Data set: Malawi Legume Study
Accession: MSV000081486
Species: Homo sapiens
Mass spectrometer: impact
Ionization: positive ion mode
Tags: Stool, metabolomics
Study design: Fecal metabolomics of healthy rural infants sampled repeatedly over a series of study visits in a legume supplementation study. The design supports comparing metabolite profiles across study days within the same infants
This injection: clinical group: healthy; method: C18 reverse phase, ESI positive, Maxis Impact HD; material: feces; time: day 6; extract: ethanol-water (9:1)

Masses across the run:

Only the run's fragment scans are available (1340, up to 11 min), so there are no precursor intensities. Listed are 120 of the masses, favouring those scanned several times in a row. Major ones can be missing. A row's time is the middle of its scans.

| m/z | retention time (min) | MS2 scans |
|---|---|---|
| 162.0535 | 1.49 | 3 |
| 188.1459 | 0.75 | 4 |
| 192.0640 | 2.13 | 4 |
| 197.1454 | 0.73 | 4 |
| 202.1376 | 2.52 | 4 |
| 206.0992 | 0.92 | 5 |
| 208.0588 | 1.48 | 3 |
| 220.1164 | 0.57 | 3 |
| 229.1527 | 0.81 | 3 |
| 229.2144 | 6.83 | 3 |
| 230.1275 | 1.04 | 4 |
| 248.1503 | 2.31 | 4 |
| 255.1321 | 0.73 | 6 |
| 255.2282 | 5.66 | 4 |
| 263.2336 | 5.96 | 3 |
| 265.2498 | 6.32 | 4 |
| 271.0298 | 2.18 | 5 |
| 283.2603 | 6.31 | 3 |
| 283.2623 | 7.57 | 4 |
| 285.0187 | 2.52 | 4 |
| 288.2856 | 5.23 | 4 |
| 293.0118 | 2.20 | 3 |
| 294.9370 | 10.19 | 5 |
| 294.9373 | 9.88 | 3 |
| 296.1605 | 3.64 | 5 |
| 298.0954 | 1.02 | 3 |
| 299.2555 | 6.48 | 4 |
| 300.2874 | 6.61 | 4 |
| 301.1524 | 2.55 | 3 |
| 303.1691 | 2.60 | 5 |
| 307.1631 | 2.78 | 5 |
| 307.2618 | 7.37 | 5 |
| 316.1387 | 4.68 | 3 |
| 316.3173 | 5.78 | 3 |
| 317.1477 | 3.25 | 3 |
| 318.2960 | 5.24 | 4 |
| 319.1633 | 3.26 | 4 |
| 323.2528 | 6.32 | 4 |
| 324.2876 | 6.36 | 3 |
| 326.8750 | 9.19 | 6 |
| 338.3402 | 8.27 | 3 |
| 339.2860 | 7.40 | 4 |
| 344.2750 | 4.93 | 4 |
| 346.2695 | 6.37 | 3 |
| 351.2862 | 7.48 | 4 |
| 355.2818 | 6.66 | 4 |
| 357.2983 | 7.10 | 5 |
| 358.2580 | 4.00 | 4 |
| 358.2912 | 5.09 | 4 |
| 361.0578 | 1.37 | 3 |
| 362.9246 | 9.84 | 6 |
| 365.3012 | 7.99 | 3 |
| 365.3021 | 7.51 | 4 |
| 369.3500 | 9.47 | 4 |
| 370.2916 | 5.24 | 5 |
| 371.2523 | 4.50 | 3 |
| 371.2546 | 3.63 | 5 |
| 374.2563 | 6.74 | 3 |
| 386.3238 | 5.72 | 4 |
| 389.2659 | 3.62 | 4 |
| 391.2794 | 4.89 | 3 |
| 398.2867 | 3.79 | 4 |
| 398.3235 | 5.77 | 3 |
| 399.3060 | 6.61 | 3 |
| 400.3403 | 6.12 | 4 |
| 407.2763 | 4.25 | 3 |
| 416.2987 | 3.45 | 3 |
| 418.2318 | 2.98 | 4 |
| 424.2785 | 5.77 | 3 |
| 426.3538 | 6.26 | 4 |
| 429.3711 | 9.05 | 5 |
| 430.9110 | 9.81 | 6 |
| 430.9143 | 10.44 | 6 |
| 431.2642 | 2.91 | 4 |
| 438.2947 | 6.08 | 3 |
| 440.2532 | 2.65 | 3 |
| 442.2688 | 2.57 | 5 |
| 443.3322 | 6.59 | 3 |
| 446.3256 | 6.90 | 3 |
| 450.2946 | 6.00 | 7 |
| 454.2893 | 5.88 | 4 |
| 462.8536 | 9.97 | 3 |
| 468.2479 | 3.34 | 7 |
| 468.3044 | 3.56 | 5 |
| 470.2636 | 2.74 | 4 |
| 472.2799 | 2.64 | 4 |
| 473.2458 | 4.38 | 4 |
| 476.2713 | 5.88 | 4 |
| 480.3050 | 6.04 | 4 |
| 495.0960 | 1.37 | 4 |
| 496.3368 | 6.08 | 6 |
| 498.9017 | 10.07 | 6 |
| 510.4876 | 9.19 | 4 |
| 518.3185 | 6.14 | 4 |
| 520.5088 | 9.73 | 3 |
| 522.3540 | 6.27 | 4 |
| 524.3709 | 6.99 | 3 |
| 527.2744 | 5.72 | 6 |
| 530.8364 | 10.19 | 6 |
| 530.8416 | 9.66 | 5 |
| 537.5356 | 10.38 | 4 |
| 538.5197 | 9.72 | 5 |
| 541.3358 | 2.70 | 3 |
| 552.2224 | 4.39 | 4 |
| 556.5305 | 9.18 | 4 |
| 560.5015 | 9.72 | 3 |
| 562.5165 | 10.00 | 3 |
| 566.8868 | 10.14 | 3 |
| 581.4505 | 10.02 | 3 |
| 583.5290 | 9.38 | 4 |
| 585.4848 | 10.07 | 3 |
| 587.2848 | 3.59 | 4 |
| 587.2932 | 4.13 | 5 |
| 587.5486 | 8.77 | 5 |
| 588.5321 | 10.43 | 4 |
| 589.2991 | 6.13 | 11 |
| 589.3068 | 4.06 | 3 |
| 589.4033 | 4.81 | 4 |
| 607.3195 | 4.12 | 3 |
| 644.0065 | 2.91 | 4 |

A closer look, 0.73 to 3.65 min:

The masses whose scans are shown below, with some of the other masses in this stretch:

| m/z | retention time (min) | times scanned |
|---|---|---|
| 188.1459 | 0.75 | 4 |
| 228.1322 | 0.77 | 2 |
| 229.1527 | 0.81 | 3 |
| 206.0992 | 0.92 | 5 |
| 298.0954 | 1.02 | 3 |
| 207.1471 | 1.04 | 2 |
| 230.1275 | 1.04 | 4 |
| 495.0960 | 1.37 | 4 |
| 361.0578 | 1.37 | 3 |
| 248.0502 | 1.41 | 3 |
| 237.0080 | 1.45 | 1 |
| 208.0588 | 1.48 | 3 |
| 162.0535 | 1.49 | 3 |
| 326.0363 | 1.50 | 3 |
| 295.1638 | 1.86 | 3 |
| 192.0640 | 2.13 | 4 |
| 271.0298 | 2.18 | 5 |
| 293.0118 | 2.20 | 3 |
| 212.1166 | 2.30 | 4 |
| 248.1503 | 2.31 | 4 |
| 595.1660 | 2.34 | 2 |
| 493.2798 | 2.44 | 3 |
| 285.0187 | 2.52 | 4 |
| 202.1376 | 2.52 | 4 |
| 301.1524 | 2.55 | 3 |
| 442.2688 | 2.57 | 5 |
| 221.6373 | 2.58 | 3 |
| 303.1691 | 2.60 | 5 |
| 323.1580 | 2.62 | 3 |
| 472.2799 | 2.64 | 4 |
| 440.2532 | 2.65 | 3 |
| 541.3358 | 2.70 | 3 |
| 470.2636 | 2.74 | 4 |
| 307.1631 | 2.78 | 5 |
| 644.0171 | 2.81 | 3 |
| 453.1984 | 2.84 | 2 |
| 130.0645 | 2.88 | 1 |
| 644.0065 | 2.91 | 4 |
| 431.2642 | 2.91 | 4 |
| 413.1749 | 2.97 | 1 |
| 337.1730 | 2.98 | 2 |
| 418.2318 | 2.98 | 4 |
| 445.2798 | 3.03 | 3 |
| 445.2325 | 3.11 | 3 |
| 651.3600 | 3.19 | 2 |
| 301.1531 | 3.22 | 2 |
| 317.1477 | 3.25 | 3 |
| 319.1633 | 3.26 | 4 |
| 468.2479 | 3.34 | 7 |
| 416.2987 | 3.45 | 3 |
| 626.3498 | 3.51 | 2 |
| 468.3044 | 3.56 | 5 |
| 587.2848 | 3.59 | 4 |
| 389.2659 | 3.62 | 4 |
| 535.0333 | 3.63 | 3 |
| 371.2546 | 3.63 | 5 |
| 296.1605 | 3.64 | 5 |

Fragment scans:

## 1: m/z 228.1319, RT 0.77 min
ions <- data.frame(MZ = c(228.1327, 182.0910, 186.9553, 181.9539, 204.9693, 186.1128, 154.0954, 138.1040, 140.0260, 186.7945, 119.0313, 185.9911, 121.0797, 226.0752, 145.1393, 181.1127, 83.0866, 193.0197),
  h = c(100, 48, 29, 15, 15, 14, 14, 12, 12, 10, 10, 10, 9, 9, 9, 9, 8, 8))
Precursor loses C2H6O to 182.0910.

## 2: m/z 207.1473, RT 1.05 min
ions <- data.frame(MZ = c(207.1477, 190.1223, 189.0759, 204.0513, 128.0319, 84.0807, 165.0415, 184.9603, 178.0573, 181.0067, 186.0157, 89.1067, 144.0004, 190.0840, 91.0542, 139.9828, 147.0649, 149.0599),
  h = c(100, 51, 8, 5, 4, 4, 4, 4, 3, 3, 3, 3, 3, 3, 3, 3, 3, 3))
By mass alone: 91.0542 C7H7+, 89.1067 C4H13N2+, 84.0807 C5H10N+.

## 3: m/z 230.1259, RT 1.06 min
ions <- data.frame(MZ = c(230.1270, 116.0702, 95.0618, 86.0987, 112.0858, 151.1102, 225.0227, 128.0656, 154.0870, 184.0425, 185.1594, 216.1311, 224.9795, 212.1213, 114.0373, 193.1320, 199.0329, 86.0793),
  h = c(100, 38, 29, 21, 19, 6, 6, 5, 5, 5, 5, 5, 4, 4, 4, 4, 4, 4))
By mass alone: 154.0870 C8H12NO2+.

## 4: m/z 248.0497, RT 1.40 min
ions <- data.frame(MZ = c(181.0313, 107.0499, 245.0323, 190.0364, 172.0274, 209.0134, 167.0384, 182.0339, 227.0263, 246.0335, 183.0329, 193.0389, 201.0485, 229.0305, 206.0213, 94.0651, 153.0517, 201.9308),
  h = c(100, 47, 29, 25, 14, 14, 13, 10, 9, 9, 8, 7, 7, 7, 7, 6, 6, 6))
By mass alone: 107.0499 C7H7O+, 94.0651 C6H8N+. Tentative formulas, best first: C11H10N3O2S+, score 0.25.

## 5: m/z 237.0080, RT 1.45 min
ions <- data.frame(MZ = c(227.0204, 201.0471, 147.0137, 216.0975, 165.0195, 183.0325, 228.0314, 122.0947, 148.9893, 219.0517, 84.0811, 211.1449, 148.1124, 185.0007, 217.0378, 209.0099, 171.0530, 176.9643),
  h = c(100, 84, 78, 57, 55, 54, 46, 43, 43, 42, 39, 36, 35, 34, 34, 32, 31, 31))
Not annotated.

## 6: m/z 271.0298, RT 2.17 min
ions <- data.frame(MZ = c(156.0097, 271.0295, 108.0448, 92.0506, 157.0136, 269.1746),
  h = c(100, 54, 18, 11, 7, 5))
[M+H]+ of sulfamethizole (C9H10N4O2S2); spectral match. Cc1nnc(NS(=O)(=O)c2ccc(N)cc2)s1. Belongs to Benzene and substituted derivatives.
Assigned peaks:
- 92.0506 C6H6N+ (piece *c1ccc(N)cc1)
- 108.0448 C6H6NO+
- 271.0295 precursor

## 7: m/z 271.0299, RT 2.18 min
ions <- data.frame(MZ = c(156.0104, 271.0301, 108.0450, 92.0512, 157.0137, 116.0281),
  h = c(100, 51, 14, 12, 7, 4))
sulfamethizole, C9H10N4O2S2, [M+H]+, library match (level 2). SMILES Cc1nnc(NS(=O)(=O)c2ccc(N)cc2)s1. (Benzenoids > Benzene and substituted derivatives).
Assigned peaks:
- 108.0450 C6H6NO+
- 116.0281 C3H6N3S+
- 271.0301 precursor

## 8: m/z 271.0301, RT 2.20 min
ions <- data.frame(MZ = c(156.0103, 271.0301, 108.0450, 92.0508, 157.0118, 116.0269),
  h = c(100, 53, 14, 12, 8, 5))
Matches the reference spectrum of sulfamethizole. Formula C9H10N4O2S2, ion [M+H]+, structure O=S(=O)(Nc1nnc(C)s1)c1ccc(N)cc1. Belongs to Benzenoids / Benzene and substituted derivatives.
Assigned peaks:
- 108.0450 C6H6NO+
- 116.0269 C3H6N3S+
- 271.0301 precursor

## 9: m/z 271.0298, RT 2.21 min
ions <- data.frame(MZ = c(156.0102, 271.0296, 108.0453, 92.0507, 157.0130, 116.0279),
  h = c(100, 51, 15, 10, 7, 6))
[M+H]+, C9H10N4O2S2, n1nc(C)sc1NS(=O)(=O)c1ccc(N)cc1, sulfamethizole [level 2]. Compound class: Benzenoids > Benzene and substituted derivatives.
Assigned peaks:
- 92.0507 C6H6N+ (piece *c1ccc(N)cc1)
- 108.0453 C6H6NO+
- 116.0279 C3H6N3S+
- 271.0296 precursor

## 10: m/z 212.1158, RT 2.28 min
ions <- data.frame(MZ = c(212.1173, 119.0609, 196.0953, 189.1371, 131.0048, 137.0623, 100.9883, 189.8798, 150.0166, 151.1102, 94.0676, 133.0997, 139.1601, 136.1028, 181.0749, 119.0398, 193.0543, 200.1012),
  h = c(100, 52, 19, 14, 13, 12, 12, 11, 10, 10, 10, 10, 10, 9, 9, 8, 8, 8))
Not annotated.

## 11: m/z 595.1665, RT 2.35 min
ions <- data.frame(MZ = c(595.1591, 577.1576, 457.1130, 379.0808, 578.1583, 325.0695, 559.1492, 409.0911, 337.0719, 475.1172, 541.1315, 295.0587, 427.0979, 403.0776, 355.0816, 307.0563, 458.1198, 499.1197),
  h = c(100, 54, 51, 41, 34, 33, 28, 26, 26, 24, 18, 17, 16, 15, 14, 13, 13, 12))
Tentative: Vicenin 2 (C27H30O15, [M+H]+), O=c1cc(-c2ccc(O)cc2)oc2c(C3OC(CO)C(O)C(O)C3O)c(O)c(C3OC(CO)C(O)C(O)C3O)c(O)c12, or a close isomer. Compound class: Phenylpropanoids and polyketides / Flavonoids.
Assigned peaks:
- 295.0587 C17H11O5+
- 325.0695 C18H13O6+
- 337.0719 C19H13O6+
- 355.0816 C19H15O7+
- 457.1130 C23H21O10+
- 541.1315 C27H25O12+ (3 H2O lost)
- 559.1492 C27H27O13+ (2 H2O lost)
- 577.1576 C27H29O14+ (H2O lost)
- 595.1591 precursor

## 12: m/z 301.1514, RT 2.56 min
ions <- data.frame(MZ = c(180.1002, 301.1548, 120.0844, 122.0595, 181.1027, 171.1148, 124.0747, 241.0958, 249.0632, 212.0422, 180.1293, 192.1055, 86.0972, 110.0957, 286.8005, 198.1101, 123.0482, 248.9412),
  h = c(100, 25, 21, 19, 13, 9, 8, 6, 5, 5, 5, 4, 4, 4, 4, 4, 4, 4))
Likely formula C15H22N2O3 ([M+Na]+, ion C15H22N2NaO3+). Another ion of the same compound would help confirm this.
Assigned peaks:
- 86.0972 C5H12N+
- 110.0957 C7H12N+
- 122.0595 C7H8NO+
- 124.0747 C7H10NO+
- 180.1002 C8H15NNaO2+
- 198.1101 C8H17NNaO3+
- 241.0958 C12H14N2NaO2+ (C3H8O lost)
- 301.1548 precursor

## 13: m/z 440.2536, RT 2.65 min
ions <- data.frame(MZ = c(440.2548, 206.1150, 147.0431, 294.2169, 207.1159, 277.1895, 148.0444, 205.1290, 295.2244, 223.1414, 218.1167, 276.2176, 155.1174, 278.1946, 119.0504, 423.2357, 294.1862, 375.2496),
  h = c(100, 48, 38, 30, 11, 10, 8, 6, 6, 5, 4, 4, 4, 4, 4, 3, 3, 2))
Likely formula C25H33N3O4 ([M+H]+, ion C25H34N3O4+). Class: Cinnamic acids and derivatives.
Assigned peaks:
- 119.0504 C8H7O+
- 155.1174 C8H15N2O+
- 206.1150 C7H16N3O4+
- 218.1167 C13H16NO2+
- 277.1895 C16H25N2O2+
- 294.1862 C20H24NO+
- 294.2169 C16H28N3O2+
- 440.2548 precursor
Structure candidates for C25H33N3O4 [M+H]+, most likely first:
- NCCCCN(CCCNC(=O)CCc1ccc(O)cc1)C(=O)C=Cc1ccc(O)cc1 (in silico), p=0.13
- O=C(C=Cc1ccc(O)cc1)NCCCCNCCCNC(=O)CCc1ccc(O)cc1 (in silico), p=0.09
- none of these, p=0.78

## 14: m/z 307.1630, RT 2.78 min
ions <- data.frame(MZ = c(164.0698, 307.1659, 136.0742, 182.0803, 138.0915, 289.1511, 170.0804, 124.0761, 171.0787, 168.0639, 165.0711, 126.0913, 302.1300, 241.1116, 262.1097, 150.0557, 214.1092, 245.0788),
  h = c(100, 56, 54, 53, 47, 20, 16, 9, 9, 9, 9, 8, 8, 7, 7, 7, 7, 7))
The ion is C16H23N2O4+.
Assigned peaks:
- 124.0761 C7H10NO+
- 126.0913 C7H12NO+
- 138.0915 C8H12NO+
- 150.0557 C8H8NO2+
- 164.0698 C9H10NO2+
- 170.0804 C8H12NO3+
- 182.0803 C9H12NO3+
- 214.1092 C10H16NO4+ (C6H7N lost)
- 307.1659 precursor

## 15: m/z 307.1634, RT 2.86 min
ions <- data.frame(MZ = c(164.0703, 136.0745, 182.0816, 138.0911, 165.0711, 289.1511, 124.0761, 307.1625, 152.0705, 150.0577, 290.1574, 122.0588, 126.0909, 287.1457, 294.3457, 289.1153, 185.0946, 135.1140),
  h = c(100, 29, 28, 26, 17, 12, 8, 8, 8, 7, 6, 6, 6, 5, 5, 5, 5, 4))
The ion is C16H23N2O4+.
Assigned peaks:
- 124.0761 C7H10NO+
- 126.0909 C7H12NO+
- 135.1140 C5H15N2O2+
- 136.0745 C8H10NO+
- 138.0911 C8H12NO+
- 152.0705 C8H10NO2+
- 164.0703 C9H10NO2+
- 182.0816 C9H12NO3+
- 307.1625 precursor

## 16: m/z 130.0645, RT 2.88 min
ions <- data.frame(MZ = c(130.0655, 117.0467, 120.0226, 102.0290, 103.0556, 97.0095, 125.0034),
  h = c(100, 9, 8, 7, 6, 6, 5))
Best ion formula, uncertain: C9H8N+.

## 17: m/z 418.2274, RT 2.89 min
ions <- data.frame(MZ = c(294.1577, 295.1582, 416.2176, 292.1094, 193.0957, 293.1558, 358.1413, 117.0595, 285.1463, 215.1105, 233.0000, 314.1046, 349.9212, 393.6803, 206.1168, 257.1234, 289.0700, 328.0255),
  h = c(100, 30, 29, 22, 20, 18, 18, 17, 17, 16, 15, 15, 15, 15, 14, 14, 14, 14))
Not annotated.

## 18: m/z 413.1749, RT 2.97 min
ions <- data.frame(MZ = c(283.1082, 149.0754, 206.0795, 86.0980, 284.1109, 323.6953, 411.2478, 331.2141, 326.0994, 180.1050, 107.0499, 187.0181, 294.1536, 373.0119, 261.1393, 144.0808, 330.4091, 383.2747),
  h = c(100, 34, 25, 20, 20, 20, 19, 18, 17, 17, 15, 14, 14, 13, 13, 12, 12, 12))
By mass alone: 144.0808 C10H10N+, 107.0499 C7H7O+. Tentative formulas, best first: C19H29N2O6S+, score 0.18.

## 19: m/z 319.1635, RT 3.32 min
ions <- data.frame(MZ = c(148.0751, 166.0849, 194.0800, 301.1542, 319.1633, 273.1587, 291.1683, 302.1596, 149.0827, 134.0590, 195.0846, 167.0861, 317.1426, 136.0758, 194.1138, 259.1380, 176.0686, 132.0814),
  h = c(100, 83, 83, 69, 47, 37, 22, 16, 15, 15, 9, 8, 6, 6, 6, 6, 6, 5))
Likely formula C17H22N2O4 ([M+H]+, ion C17H23N2O4+).
Assigned peaks:
- 132.0814 C9H10N+
- 134.0590 C8H8NO+
- 136.0758 C8H10NO+
- 148.0751 C9H10NO+
- 194.0800 C10H12NO3+
- 273.1587 C16H21N2O2+ (CH2O2 lost)
- 291.1683 C16H23N2O3+ (CO lost)
- 301.1542 C17H21N2O3+ (H2O lost)
- 319.1633 precursor

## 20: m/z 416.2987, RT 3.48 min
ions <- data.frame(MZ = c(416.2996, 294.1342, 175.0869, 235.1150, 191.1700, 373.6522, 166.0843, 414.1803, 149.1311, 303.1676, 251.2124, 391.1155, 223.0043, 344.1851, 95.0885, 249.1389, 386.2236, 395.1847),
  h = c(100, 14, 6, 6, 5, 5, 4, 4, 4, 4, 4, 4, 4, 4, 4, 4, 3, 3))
Unassigned.

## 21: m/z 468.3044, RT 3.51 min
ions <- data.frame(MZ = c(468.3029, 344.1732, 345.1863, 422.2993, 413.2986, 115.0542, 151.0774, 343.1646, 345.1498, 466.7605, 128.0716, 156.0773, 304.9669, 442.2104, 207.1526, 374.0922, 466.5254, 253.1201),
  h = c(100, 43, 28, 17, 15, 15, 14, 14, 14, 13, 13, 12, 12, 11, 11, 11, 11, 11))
Precursor loses CH2O2 to 422.2993. By mass alone: 128.0716 C6H10NO2+, 115.0542 C9H7+.

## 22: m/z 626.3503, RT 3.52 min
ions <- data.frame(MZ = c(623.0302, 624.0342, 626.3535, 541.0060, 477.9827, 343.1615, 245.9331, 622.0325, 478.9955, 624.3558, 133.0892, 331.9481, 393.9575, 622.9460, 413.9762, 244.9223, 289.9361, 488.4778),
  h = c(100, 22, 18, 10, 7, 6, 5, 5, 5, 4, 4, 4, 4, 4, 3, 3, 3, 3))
Best ion formula, uncertain: C30H53NNaO11+. Another ion of the same compound would help confirm this. Some main peaks are unassigned, so the spectrum may be mixed.

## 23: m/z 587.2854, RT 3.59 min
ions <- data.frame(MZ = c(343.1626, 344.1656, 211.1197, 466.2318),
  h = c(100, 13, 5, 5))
Likely formula C33H38N4O6 ([M+H]+, ion C33H39N4O6+). Class: Tetrapyrroles and derivatives.
Assigned peaks:
- 211.1197 C9H15N4O2+
- 466.2318 C26H32N3O5+
Structure candidates for C33H38N4O6 [M+H]+, most likely first:
- C=CC1=C(C)C(Cc2[nH]c(C=C3N=C(CC4NC(=O)C(C)=C4C=C)C(C)=C3CCC(=O)O)c(CCC(=O)O)c2C)NC1=O (in silico), p=0.13
- none of these, p=0.87

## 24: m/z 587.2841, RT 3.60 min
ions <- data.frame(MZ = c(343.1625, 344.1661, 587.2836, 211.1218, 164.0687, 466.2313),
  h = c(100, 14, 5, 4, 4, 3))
Likely formula C33H38N4O6 ([M+H]+, ion C33H39N4O6+). Class: Tetrapyrroles and derivatives.
Assigned peaks:
- 343.1625 C14H23N4O6+
- 587.2836 precursor
Structure candidates for C33H38N4O6 [M+H]+, most likely first:
- C=CC1=C(C)C(Cc2[nH]c(C=C3N=C(CC4NC(=O)C(C)=C4C=C)C(C)=C3CCC(=O)O)c(CCC(=O)O)c2C)NC1=O (in silico), p=0.13
- none of these, p=0.87

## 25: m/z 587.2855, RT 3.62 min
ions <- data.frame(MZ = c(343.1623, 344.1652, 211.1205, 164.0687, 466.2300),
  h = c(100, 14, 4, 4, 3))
Likely formula C33H38N4O6 ([M+H]+, ion C33H39N4O6+). Class: Tetrapyrroles and derivatives.
Assigned peaks:
- 343.1623 C14H23N4O6+
Structure candidates for C33H38N4O6 [M+H]+, most likely first:
- C=CC1=C(C)C(Cc2[nH]c(C=C3N=C(CC4NC(=O)C(C)=C4C=C)C(C)=C3CCC(=O)O)c(CCC(=O)O)c2C)NC1=O (in silico), p=0.13
- none of these, p=0.87

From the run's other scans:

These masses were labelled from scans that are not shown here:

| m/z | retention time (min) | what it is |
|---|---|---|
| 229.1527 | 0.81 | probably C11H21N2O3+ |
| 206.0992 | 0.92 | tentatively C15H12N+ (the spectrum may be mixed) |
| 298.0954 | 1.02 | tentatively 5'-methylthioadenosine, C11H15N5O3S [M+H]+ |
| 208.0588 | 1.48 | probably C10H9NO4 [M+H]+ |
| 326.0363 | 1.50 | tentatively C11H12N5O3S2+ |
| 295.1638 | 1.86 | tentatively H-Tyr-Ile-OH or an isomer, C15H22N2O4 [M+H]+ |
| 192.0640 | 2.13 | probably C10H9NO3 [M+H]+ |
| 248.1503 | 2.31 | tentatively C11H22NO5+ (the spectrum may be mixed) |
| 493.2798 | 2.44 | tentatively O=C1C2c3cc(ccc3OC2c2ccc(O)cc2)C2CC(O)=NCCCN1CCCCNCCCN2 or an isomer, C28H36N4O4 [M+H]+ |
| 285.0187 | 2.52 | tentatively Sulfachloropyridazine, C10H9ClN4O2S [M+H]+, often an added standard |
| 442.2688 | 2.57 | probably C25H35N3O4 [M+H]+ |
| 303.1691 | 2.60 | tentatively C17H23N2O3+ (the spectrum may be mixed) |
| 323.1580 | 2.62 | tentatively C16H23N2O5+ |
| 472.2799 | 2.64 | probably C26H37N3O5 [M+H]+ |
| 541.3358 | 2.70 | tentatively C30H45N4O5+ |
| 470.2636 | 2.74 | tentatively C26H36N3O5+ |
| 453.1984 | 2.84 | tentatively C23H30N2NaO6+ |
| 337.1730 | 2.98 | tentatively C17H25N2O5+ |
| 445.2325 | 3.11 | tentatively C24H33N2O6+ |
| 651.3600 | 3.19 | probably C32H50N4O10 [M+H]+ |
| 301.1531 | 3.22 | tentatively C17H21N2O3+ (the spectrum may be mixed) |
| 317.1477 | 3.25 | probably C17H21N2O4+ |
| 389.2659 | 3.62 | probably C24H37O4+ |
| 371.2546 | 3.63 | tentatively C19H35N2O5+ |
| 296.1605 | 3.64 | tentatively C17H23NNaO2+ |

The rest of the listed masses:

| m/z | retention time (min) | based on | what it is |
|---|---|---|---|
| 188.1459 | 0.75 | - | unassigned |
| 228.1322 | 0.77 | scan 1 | unassigned |
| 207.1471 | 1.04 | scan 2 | unassigned |
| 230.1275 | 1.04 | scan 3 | unassigned |
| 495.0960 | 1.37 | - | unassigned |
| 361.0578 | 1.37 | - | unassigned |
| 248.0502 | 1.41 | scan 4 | unassigned |
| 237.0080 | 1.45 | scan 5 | unassigned |
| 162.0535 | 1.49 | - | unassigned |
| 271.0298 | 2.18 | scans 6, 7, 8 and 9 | putatively sulfamethizole, C9H10N4O2S2 [M+H]+, often an added standard |
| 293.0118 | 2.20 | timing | probably [M+Na]+ of the molecule that gives 271.0298 (putatively sulfamethizole), often an added standard |
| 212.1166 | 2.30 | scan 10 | unassigned |
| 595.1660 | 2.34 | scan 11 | tentatively Vicenin 2 or an isomer, C27H30O15 [M+H]+ |
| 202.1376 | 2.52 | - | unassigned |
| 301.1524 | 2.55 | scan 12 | probably C15H22N2O3 [M+Na]+ |
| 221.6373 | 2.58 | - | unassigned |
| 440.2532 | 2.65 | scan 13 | probably C25H33N3O4 [M+H]+ |
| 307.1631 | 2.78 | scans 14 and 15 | C16H23N2O4+ |
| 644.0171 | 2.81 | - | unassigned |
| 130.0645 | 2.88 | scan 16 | tentatively C9H8N+ |
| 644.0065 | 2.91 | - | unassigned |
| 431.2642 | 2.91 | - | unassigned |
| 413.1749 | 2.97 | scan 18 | unassigned |
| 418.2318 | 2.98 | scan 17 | unassigned |
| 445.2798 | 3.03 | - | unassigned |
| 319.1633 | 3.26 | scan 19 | probably C17H22N2O4 [M+H]+ |
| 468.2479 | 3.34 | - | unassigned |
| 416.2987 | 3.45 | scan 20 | unassigned |
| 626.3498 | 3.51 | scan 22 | tentatively C30H53NNaO11+ (the spectrum may be mixed) |
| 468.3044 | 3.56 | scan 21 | unassigned |
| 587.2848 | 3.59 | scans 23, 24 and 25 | probably C33H38N4O6 [M+H]+ |
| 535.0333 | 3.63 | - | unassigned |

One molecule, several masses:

- At 2.18 min, 2 masses probably come from one molecule, putatively sulfamethizole (C9H10N4O2S2), often an added standard: 271.0298 [M+H]+ and 293.0118 [M+Na]+.